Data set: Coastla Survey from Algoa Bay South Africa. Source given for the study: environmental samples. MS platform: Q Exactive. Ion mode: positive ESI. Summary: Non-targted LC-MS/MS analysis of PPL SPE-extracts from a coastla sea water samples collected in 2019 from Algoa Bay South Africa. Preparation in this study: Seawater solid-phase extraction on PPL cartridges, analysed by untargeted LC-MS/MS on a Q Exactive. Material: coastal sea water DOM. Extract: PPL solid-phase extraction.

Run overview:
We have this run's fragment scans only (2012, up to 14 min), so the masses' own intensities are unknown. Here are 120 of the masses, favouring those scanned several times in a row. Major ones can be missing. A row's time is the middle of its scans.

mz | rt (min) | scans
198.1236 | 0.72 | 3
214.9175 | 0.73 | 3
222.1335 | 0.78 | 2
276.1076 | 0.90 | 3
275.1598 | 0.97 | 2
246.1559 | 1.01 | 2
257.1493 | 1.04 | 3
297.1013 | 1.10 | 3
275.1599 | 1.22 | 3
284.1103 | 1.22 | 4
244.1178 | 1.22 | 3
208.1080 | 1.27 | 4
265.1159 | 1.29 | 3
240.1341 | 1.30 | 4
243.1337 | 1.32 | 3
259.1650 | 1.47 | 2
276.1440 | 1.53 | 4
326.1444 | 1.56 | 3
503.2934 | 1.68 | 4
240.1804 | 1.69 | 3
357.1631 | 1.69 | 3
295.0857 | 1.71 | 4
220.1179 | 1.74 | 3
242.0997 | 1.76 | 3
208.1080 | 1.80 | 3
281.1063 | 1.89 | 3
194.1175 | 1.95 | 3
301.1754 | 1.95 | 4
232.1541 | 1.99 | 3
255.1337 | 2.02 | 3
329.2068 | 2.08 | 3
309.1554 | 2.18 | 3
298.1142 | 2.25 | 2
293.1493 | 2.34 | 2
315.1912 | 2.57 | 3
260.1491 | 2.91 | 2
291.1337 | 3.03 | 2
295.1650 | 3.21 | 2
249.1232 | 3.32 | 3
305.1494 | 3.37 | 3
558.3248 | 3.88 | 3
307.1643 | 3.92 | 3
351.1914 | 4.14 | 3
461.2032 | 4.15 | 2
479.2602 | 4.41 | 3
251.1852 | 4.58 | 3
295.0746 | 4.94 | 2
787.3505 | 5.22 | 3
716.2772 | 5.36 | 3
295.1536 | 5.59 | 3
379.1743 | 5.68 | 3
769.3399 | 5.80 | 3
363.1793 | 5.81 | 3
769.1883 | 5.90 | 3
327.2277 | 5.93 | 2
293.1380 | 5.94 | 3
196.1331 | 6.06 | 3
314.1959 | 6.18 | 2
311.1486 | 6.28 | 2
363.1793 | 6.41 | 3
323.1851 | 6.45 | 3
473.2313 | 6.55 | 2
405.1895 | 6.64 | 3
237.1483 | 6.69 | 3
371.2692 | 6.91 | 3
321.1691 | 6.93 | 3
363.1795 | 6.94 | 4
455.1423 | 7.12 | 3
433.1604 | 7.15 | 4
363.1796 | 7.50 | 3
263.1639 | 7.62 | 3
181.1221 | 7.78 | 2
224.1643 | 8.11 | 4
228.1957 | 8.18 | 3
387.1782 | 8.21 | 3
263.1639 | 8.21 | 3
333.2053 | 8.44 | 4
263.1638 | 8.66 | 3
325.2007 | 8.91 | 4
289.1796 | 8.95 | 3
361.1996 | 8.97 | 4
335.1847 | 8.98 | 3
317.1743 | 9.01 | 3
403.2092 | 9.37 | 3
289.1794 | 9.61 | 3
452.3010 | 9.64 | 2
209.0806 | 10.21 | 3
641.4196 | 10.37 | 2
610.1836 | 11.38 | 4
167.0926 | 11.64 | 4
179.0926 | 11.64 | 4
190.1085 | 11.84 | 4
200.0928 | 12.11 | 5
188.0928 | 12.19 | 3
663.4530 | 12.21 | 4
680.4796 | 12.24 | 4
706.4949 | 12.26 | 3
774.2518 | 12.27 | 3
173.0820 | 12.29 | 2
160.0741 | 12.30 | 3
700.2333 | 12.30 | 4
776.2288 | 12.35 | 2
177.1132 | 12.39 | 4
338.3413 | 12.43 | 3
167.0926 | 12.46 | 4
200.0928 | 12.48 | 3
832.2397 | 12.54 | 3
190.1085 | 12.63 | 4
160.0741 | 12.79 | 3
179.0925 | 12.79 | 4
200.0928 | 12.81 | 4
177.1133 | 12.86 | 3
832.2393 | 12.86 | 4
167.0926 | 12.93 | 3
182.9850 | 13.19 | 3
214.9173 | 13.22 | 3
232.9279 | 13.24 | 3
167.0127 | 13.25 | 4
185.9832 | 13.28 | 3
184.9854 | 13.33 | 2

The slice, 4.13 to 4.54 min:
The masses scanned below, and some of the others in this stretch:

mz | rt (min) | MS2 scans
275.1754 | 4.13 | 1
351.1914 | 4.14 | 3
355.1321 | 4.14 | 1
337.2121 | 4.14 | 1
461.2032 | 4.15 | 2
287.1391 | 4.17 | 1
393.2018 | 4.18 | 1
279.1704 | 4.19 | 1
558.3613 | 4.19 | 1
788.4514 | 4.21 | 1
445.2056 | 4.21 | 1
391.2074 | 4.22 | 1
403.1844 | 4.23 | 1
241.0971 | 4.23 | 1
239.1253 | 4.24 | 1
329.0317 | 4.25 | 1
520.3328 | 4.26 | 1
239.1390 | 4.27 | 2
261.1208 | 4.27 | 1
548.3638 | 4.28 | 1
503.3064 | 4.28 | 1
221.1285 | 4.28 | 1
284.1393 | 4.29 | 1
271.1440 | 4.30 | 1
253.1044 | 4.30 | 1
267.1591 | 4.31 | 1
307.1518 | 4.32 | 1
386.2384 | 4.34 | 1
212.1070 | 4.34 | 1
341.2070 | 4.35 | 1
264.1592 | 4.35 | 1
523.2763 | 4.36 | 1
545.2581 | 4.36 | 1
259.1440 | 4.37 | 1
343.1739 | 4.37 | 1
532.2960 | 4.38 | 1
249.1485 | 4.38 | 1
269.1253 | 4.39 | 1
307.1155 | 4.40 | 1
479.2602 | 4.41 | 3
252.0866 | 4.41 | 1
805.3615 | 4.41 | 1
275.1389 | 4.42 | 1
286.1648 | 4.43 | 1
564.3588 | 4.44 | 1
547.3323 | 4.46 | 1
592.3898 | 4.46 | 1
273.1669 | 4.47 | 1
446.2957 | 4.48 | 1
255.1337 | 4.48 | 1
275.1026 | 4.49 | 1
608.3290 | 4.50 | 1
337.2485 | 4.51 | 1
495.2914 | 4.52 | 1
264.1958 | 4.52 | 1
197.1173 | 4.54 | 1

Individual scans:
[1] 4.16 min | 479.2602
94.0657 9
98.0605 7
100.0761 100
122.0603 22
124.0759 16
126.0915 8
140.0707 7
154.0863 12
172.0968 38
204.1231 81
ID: Fragments with one fitting formula: 172.0968 C8H14NO3+, 154.0863 C8H12NO2+, 140.0707 C7H10NO2+, 126.0915 C7H12NO+, 124.0759 C7H10NO+, 122.0603 C7H8NO+, 100.0761 C5H10NO+, 98.0605 C5H8NO+, 94.0657 C6H8N+. Formula candidates: C21H39N2O10+, score 0.21; C22H43N2O5S2+, score 0.09.

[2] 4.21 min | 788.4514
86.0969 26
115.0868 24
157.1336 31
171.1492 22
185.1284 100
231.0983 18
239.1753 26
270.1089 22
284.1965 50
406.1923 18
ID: Best ion formula, uncertain: C34H62N9O12+.
Peak formulas, by exact mass:
  86.0969: C5H12N+
  115.0868: C5H11N2O+
  157.1336: C8H17N2O+
  171.1492: C9H19N2O+
  185.1284: C9H17N2O2+
  231.0983: C9H15N2O5+
  239.1753: C13H23N2O2+
  270.1089: C11H16N3O5+
  284.1965: C12H24N6O2+•

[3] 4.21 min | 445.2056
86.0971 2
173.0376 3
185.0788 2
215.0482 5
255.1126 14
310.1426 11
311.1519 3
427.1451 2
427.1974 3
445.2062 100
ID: Neutral losses: H2O to 427.1974. Fragments with one fitting formula: 86.0971 C5H12N+. Formula candidates: C20H30N4NaO6+, score 0.13.

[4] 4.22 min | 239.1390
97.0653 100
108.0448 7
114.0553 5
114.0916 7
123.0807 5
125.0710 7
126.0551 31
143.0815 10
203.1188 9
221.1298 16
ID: Ion formula C12H19N2O3+; adduct and structure open.
Peak formulas, by exact mass:
  97.0653: C6H9O+
  108.0448: C6H6NO+
  114.0553: C5H8NO2+
  114.0916: C6H12NO+
  123.0807: C8H11O+
  125.0710: C6H9N2O+
  126.0551: C6H8NO2+
  143.0815: C6H11N2O2+ loss of C6H8O
  203.1188: C12H15N2O+ loss of 2 H2O
  221.1298: C12H17N2O2+ loss of H2O

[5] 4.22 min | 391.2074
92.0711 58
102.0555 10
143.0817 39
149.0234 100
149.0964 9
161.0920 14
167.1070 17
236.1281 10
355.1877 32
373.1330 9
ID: Neutral losses: 2 H2O to 355.1877. Fragments with one fitting formula: 161.0920 C6H13N2O3+, 149.0964 C10H13O+, 143.0817 C6H11N2O2+, 102.0555 C4H8NO2+, 92.0711 C3H10NO2+.

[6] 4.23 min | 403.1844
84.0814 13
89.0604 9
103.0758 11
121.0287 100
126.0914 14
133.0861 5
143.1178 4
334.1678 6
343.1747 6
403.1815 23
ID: Fragments with one fitting formula: 133.0861 C6H13O3+, 126.0914 C7H12NO+, 103.0758 C5H11O2+, 89.0604 C4H9O2+, 84.0814 C5H10N+.

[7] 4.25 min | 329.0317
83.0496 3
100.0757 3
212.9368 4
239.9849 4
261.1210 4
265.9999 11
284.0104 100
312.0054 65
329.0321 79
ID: Neutral losses: NH3 to 312.0054, CH3NO to 284.0104. Formula candidates: C9H14KN4O5S+, score 0.31.

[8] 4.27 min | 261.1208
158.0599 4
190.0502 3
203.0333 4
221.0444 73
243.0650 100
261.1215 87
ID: Ion formula C12H18N2NaO3+; adduct and structure open. This ion alone may not settle the call. Some main peaks are unassigned, so the spectrum may be mixed.

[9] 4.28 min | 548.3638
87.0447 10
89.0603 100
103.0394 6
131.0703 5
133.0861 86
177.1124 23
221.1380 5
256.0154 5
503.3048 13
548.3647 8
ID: C24H54NO12+; most likely C24H50O12 as [M+NH4]+. No structure assigned. Class: Organooxygen compounds.
Candidates for C24H50O12 [M+NH4]+, with the chance of each:
  13% CCOCCOCCOCCOCCOCCOCCOCCOCCOCCOCCOCCO (in silico)
  87% none of these
Peak formulas, by exact mass:
  87.0447: C4H7O2+
  89.0603: C4H9O2+
  103.0394: C4H7O3+
  131.0703: C6H11O3+
  133.0861: C6H13O3+
  177.1124: C8H17O4+
  221.1380: C10H21O5+
  548.3647: precursor

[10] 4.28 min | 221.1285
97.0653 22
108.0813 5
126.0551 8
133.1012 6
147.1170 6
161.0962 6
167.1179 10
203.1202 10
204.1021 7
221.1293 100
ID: Best ion formula, uncertain: C12H17N2O2+.
Peak formulas, by exact mass:
  97.0653: C6H9O+
  108.0813: C7H10N+
  126.0551: C6H8NO2+ loss of C6H9N
  133.1012: C10H13+ loss of C2H4N2O2
  147.1170: C11H15+ loss of CH2N2O2
  161.0962: C11H13O+ loss of CH4N2O
  167.1179: C9H15N2O+ loss of C3H2O
  204.1021: C12H14NO2+ loss of NH3
  221.1293: precursor

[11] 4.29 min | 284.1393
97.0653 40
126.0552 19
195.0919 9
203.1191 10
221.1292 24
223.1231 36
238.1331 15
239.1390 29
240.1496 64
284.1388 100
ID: C16H18N3O2+; most likely C16H17N3O2 as [M+H]+. No structure assigned.
Peak formulas, by exact mass:
  97.0653: C6H9O+
  126.0552: C6H8NO2+
  195.0919: C13H11N2+ loss of C3H7NO2
  203.1191: C12H15N2O+ loss of C4H3NO
  223.1231: C15H15N2+ loss of CH3NO2
  240.1496: C15H18N3+ loss of CO2
  284.1388: precursor

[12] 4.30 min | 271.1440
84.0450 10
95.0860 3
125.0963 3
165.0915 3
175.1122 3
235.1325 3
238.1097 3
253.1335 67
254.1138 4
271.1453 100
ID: C16H19N2O2+; most likely C16H18N2O2 as [M+H]+. No structure assigned.
Peak formulas, by exact mass:
  84.0450: C4H6NO+
  95.0860: C7H11+
  125.0963: C8H13O+
  165.0915: C10H13O2+
  175.1122: C12H15O+ loss of C4H4N2O
  253.1335: C16H17N2O+ loss of H2O
  271.1453: precursor

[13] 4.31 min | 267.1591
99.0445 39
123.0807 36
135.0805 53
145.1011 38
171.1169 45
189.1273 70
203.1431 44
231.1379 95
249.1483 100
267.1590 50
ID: Ion formula C15H23O4+; adduct and structure open.
Peak formulas, by exact mass:
  99.0445: C5H7O2+
  123.0807: C8H11O+
  135.0805: C9H11O+
  145.1011: C11H13+
  171.1169: C13H15+
  189.1273: C13H17O+ loss of C2H6O3
  203.1431: C14H19O+ loss of CH2O2 + H2O
  231.1379: C15H19O2+ loss of 2 H2O
  249.1483: C15H21O3+ loss of H2O
  267.1590: precursor

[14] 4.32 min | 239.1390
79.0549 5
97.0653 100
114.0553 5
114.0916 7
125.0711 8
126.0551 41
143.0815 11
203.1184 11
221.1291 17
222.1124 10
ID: Ion formula C12H19N2O3+; adduct and structure open.
Peak formulas, by exact mass:
  79.0549: C6H7+
  97.0653: C6H9O+
  114.0553: C5H8NO2+
  114.0916: C6H12NO+
  125.0711: C6H9N2O+
  126.0551: C6H8NO2+
  143.0815: C6H11N2O2+ loss of C6H8O
  203.1184: C12H15N2O+ loss of 2 H2O
  221.1291: C12H17N2O2+ loss of H2O
  222.1124: C12H16NO3+ loss of NH3

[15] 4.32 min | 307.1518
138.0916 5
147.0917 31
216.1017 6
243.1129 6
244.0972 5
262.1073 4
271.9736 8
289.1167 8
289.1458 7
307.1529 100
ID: Fragments with one fitting formula: 147.0917 C9H11N2+, 138.0916 C8H12NO+.

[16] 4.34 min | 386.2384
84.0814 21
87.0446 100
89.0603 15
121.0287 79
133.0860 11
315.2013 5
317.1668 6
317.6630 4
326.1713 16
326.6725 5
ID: Fragments with one fitting formula: 133.0860 C6H13O3+, 89.0603 C4H9O2+, 87.0446 C4H7O2+, 84.0814 C5H10N+. Possible markers: 84.0814 (lysine or pipecolate immonium).

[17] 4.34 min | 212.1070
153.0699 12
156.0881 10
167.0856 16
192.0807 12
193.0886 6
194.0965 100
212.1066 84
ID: C14H14NO+; most likely C14H13NO as [M+H]+. No structure assigned.
Candidates for C14H13NO [M+H]+, with the chance of each:
  23% 2-amino-1-(4-phenylphenyl)ethanone, NCC(=O)c1ccc(-c2ccccc2)cc1
  77% none of these
Peak formulas, by exact mass:
  153.0699: C12H9+ loss of C2H5NO
  167.0856: C13H11+ loss of CH3NO
  194.0965: C14H12N+ loss of H2O
  212.1066: precursor

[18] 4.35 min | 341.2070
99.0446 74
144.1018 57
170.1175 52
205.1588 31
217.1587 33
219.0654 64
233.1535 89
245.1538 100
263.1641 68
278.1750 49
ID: [M+H]+ of C17H28N2O5; a weak lead is Perindoprilat, CCCC(NC(C)C(=O)N1C(C(=O)O)CC2CCCCC21)C(=O)O or something close to it. Class: Carboxylic acids and derivatives.
Peak formulas, by exact mass:
  99.0446: C5H7O2+
  144.1018: C7H14NO2+
  170.1175: C9H16NO2+
  205.1588: C14H21O+
  217.1587: C15H21O+
  233.1535: C15H21O2+
  245.1538: C16H21O2+
  263.1641: C16H23O3+ loss of CH6N2O2
  278.1750: C16H24NO3+ loss of CH5NO2

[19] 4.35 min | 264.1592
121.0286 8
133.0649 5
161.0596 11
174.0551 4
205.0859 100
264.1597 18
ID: C15H22NO3+; most likely C15H22NO3 as [M]+. No structure assigned.
Candidates for C15H22NO3 [M]+, with the chance of each:
  8% COc1ccc(C=CC(=O)OCC[N+](C)(C)C)cc1
  3% COc1ccccc1C=CC(=O)OCC[N+](C)(C)C (in silico)
  89% none of these
Peak formulas, by exact mass:
  121.0286: C7H5O2+
  133.0649: C9H9O+
  161.0596: C10H9O2+
  205.0859: C12H13O3+ loss of C3H9N
  264.1597: precursor

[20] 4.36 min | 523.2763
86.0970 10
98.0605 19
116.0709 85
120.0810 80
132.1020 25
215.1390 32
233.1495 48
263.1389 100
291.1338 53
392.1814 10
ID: C25H39N4O8+; most likely C25H38N4O8 as [M+H]+. No structure assigned. Class: Carboxylic acids and derivatives.
Peak formulas, by exact mass:
  86.0970: C5H12N+
  98.0605: C5H8NO+
  116.0709: C5H10NO2+
  120.0810: C8H10N+
  132.1020: C6H14NO2+
  215.1390: C10H19N2O3+
  233.1495: C10H21N2O4+
  263.1389: C14H19N2O3+
  291.1338: C15H19N2O4+
  392.1814: C19H26N3O6+

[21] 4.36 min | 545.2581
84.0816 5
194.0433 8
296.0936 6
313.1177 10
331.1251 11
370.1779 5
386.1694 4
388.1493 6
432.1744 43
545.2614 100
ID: Appears at about the same time as scan 20, and together they fit one molecule, C25H38N4O8, as [M+H]+ there and [M+Na]+ here. That would make the ion C25H38N4NaO8+.
Peak formulas, by exact mass:
  84.0816: C5H10N+
  194.0433: C7H9NNaO4+
  313.1177: C15H18N2NaO4+
  331.1251: C12H19N4O7+
  386.1694: C18H25N3NaO5+
  388.1493: C17H23N3NaO6+
  432.1744: C19H27N3NaO7+
  545.2614: precursor

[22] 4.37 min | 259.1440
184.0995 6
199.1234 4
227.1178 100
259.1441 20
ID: C15H19N2O2+; most likely C15H18N2O2 as [M+H]+. No structure assigned.
Peak formulas, by exact mass:
  199.1234: C13H15N2+ loss of C2H4O2
  227.1178: C14H15N2O+ loss of CH4O
  259.1441: precursor

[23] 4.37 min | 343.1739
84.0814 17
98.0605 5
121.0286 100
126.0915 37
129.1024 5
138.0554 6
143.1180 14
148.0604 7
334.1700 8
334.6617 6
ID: Fragments with one fitting formula: 143.1180 C7H15N2O+, 138.0554 C7H8NO2+, 126.0915 C7H12NO+, 84.0814 C5H10N+. Possible markers: 84.0814 (lysine or pipecolate immonium).

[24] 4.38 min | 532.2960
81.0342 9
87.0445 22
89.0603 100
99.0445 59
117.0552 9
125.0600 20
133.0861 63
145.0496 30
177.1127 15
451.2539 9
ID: C22H46NO13+; most likely C22H42O13 as [M+NH4]+. No structure assigned.
Candidates for C22H42O13 [M+NH4]+, with the chance of each:
  16% O=C(O)CCC(=O)OCCOCCOCCOCCOCCOCCOCCOCCOCCO (in silico)
  84% none of these
Peak formulas, by exact mass:
  81.0342: C5H5O+
  87.0445: C4H7O2+
  89.0603: C4H9O2+
  99.0445: C5H7O2+
  117.0552: C5H9O3+
  125.0600: C7H9O2+
  133.0861: C6H13O3+
  145.0496: C6H9O4+
  177.1127: C8H17O4+
  451.2539: C21H39O10+

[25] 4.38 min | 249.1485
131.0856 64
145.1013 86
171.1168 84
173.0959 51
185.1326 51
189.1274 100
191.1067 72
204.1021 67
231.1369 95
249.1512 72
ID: Neutral losses: C2H4O2 to 189.1274, CH2O2 + H2O to 185.1326. Fragments with one fitting formula: 171.1168 C13H15+, 145.1013 C11H13+, 131.0856 C10H11+.

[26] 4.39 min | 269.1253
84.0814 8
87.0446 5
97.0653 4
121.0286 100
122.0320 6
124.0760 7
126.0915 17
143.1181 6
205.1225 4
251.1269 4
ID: Fragments with one fitting formula: 143.1181 C7H15N2O+, 126.0915 C7H12NO+, 124.0760 C7H10NO+, 87.0446 C4H7O2+, 84.0814 C5H10N+.

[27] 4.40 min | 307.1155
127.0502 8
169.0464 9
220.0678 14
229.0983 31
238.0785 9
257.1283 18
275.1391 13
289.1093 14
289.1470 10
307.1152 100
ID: Fragments with one fitting formula: 127.0502 C5H7N2O2+.

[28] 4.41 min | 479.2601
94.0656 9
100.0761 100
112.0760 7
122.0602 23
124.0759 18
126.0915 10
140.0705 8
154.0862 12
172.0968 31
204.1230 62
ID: Fragments with one fitting formula: 172.0968 C8H14NO3+, 154.0862 C8H12NO2+, 140.0705 C7H10NO2+, 126.0915 C7H12NO+, 124.0759 C7H10NO+, 122.0602 C7H8NO+, 112.0760 C6H10NO+, 100.0761 C5H10NO+, 94.0656 C6H8N+. Formula candidates: C21H39N2O10+, score 0.20.

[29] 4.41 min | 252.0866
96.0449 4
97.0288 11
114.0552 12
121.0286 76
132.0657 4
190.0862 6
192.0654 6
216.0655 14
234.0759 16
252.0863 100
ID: C12H14NO5+; most likely C12H13NO5 as [M+H]+. No structure assigned.
Candidates for C12H13NO5 [M+H]+, with the chance of each:
  11% O=C(O)CC(O)C1COC(c2ccccc2O)=N1 (in silico)
  89% none of these
Peak formulas, by exact mass:
  96.0449: C5H6NO+
  97.0288: C5H5O2+
  114.0552: C5H8NO2+
  121.0286: C7H5O2+
  132.0657: C5H10NO3+
  190.0862: C11H12NO2+ loss of CH2O3
  192.0654: C10H10NO3+ loss of C2H4O2
  216.0655: C12H10NO3+ loss of 2 H2O
  234.0759: C12H12NO4+ loss of H2O
  252.0863: precursor

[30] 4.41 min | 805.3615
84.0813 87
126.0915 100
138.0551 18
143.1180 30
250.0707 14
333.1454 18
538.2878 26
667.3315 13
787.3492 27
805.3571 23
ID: Fragments with one fitting formula: 143.1180 C7H15N2O+, 138.0551 C7H8NO2+, 126.0915 C7H12NO+, 84.0813 C5H10N+. Possible markers: 84.0813 (lysine or pipecolate immonium).

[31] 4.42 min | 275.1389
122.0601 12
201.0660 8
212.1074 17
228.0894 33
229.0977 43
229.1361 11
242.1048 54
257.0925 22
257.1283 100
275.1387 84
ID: Ion formula C15H19N2O3+; adduct and structure open.
Peak formulas, by exact mass:
  122.0601: C7H8NO+
  201.0660: C11H9N2O2+ loss of C4H10O
  212.1074: C14H14NO+ loss of CH5NO2
  228.0894: C13H12N2O2+•
  229.0977: C13H13N2O2+ loss of C2H6O
  242.1048: C14H14N2O2+•
  257.1283: C15H17N2O2+ loss of H2O
  275.1387: precursor

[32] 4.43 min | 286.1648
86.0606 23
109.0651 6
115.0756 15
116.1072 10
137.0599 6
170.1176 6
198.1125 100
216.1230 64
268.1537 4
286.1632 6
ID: Ion formula C14H24NO5+; adduct and structure open.
Peak formulas, by exact mass:
  86.0606: C4H8NO+
  109.0651: C7H9O+
  115.0756: C6H11O2+
  116.1072: C6H14NO+
  137.0599: C8H9O2+
  170.1176: C9H16NO2+
  198.1125: C10H16NO3+ loss of C4H8O2
  216.1230: C10H18NO4+ loss of C4H6O
  286.1632: precursor

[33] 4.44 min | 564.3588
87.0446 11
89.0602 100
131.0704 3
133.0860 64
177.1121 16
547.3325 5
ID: Level 2: dodecaethylene glycol | C24H50O13 | [M+NH4]+ | OCCOCCOCCOCCOCCOCCOCCOCCOCCOCCOCCOCCO. Belongs to Organooxygen compounds.
Peak formulas, by exact mass:
  87.0446: C4H7O2+
  89.0602: C4H9O2+ (piece *CCOCCO)
  131.0704: C6H11O3+
  133.0860: C6H13O3+ (piece *CCOCCOCCO)
  177.1121: C8H17O4+ (piece *CCOCCOCCOCCO)
  547.3325: C24H51O13+ loss of NH3

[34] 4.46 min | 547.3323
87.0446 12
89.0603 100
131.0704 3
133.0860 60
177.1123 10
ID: Comes out with scan 33, and the two masses fit one molecule, C24H50O13, as [M+NH4]+ there and [M+H]+ here. [M+H]+ of C24H50O13, probably dodecaethylene glycol, OCCOCCOCCOCCOCCOCCOCCOCCOCCOCCOCCOCCO.
Candidates for C24H50O13 [M+H]+, with the chance of each:
  84% dodecaethylene glycol, OCCOCCOCCOCCOCCOCCOCCOCCOCCOCCOCCOCCO
  16% none of these
Peak formulas, by exact mass:
  87.0446: C4H7O2+
  89.0603: C4H9O2+ (piece *CCOCCO)
  133.0860: C6H13O3+ (piece *CCOCCOCCO)
  177.1123: C8H17O4+ (piece *CCOCCOCCOCCO)

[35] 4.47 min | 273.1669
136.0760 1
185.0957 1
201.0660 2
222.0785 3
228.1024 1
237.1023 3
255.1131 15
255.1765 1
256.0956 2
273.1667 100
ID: Ion formula C12H26NaO5+; adduct and structure open. This ion alone may not settle the call.

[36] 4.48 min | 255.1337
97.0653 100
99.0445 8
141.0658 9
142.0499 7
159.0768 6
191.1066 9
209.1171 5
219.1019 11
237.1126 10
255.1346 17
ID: Ion formula C12H19N2O4+; adduct and structure open.
Peak formulas, by exact mass:
  97.0653: C6H9O+
  99.0445: C5H7O2+
  141.0658: C6H9N2O2+
  142.0499: C6H8NO3+
  159.0768: C6H11N2O3+ loss of C6H8O
  255.1346: precursor

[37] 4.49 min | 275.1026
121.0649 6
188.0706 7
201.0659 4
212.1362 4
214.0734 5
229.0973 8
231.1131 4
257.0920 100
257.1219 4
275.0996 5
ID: Ion formula C14H15N2O4+; adduct and structure open.
Peak formulas, by exact mass:
  121.0649: C8H9O+
  188.0706: C11H10NO2+ loss of C3H5NO2
  229.0973: C13H13N2O2+ loss of CH2O2
  231.1131: C13H15N2O2+ loss of CO2
  257.0920: C14H13N2O3+ loss of H2O

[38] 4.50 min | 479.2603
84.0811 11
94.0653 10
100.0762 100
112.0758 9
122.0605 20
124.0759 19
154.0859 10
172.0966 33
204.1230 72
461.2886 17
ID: Fragments with one fitting formula: 124.0759 C7H10NO+, 122.0605 C7H8NO+, 112.0758 C6H10NO+, 100.0762 C5H10NO+, 94.0653 C6H8N+, 84.0811 C5H10N+. Formula candidates: C21H39N2O10+, score 0.15.

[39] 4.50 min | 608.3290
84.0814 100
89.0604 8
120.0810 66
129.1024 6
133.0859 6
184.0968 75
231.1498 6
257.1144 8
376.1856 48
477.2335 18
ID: Fragments with one fitting formula: 133.0859 C6H13O3+, 129.1024 C6H13N2O+, 120.0810 C8H10N+, 89.0604 C4H9O2+, 84.0814 C5H10N+. Possible markers: 120.0810 (phenylalanine immonium), 84.0814 (lysine or pipecolate immonium).

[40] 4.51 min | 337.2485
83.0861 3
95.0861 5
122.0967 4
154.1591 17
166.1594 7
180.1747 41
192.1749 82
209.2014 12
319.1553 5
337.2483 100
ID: C19H33N2O3+; most likely C19H32N2O3 as [M+H]+. No structure assigned.
Peak formulas, by exact mass:
  95.0861: C7H11+
  122.0967: C8H12N+
  154.1591: C10H20N+
  166.1594: C11H20N+
  180.1747: C12H22N+
  192.1749: C13H22N+
  209.2014: C13H25N2+
  337.2483: precursor

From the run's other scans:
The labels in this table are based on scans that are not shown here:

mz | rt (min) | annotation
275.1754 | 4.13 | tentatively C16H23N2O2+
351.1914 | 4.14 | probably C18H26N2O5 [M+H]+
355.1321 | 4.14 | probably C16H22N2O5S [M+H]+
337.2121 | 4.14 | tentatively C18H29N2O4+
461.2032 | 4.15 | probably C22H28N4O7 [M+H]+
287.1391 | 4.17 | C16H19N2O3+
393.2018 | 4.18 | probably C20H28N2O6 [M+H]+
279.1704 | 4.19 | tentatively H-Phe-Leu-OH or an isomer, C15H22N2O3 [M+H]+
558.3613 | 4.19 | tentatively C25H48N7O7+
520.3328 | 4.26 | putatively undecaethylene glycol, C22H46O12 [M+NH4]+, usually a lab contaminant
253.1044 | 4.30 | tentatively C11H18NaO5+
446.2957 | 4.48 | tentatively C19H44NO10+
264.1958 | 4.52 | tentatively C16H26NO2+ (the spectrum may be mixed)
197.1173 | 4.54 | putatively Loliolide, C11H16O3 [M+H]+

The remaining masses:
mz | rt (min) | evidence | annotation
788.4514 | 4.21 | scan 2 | tentatively C34H62N9O12+
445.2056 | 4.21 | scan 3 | not assigned
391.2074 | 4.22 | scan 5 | not assigned
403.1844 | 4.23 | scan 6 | not assigned
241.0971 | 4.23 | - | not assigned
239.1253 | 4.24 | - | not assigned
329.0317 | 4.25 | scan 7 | not assigned
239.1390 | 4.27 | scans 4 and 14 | C12H19N2O3+
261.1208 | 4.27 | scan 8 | probably C12H18N2NaO3+ (the spectrum may be mixed)
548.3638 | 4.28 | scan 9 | probably C24H50O12 [M+NH4]+, in a PEG-type series, so probably a contaminant
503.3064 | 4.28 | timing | probably [M+H]+ of the molecule that gives 520.3328 (putatively undecaethylene glycol), usually a lab contaminant
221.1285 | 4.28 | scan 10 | tentatively C12H17N2O2+
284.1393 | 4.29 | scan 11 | probably C16H17N3O2 [M+H]+
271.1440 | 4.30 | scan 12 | probably C16H18N2O2 [M+H]+
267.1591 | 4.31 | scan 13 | C15H23O4+
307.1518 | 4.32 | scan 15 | not assigned
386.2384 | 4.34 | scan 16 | not assigned
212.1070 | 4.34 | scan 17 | probably C14H13NO [M+H]+
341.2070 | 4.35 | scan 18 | tentatively Perindoprilat or an isomer, C17H28N2O5 [M+H]+
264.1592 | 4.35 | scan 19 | probably C15H22NO3 [M]+
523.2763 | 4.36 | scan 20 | probably C25H38N4O8 [M+H]+
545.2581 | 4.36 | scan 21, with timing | probably [M+Na]+ of the molecule that gives 523.2763 (C25H38N4O8)
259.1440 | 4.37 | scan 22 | probably C15H18N2O2 [M+H]+
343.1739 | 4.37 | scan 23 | not assigned
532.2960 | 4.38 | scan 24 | probably C22H42O13 [M+NH4]+
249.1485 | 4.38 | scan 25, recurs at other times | not assigned (perhaps background, or a peak's tail)
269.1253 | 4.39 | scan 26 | not assigned
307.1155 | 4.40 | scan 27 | not assigned
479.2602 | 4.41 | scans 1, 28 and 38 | not assigned
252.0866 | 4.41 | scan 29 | probably C12H13NO5 [M+H]+
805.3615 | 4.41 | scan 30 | not assigned
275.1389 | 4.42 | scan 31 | C15H19N2O3+
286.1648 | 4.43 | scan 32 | C14H24NO5+
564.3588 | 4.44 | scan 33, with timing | probably [M+NH4]+ of the molecule that gives 547.3323 (likely dodecaethylene glycol), usually a lab contaminant
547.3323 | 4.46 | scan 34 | likely dodecaethylene glycol, C24H50O13 [M+H]+, usually a lab contaminant
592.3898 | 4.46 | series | probably a PEG-type polymer or detergent, one of a series 44.026 Da apart in neutral mass
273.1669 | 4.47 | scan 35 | probably C12H26NaO5+
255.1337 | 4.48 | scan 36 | C12H19N2O4+
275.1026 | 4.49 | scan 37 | C14H15N2O4+
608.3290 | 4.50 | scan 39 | not assigned
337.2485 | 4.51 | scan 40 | probably C19H32N2O3 [M+H]+
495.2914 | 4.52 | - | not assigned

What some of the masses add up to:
- At 4.26 min, 2 masses probably come from one molecule, putatively undecaethylene glycol (C22H46O12), usually a lab contaminant: 520.3328 [M+NH4]+ and 503.3064 [M+H]+.
- At 4.36 min, 2 masses probably come from one molecule, C25H38N4O8: 523.2763 [M+H]+ and 545.2581 [M+Na]+.
- At 4.46 min, 2 masses probably come from one molecule, likely dodecaethylene glycol (C24H50O13), usually a lab contaminant: 547.3323 [M+H]+ and 564.3588 [M+NH4]+.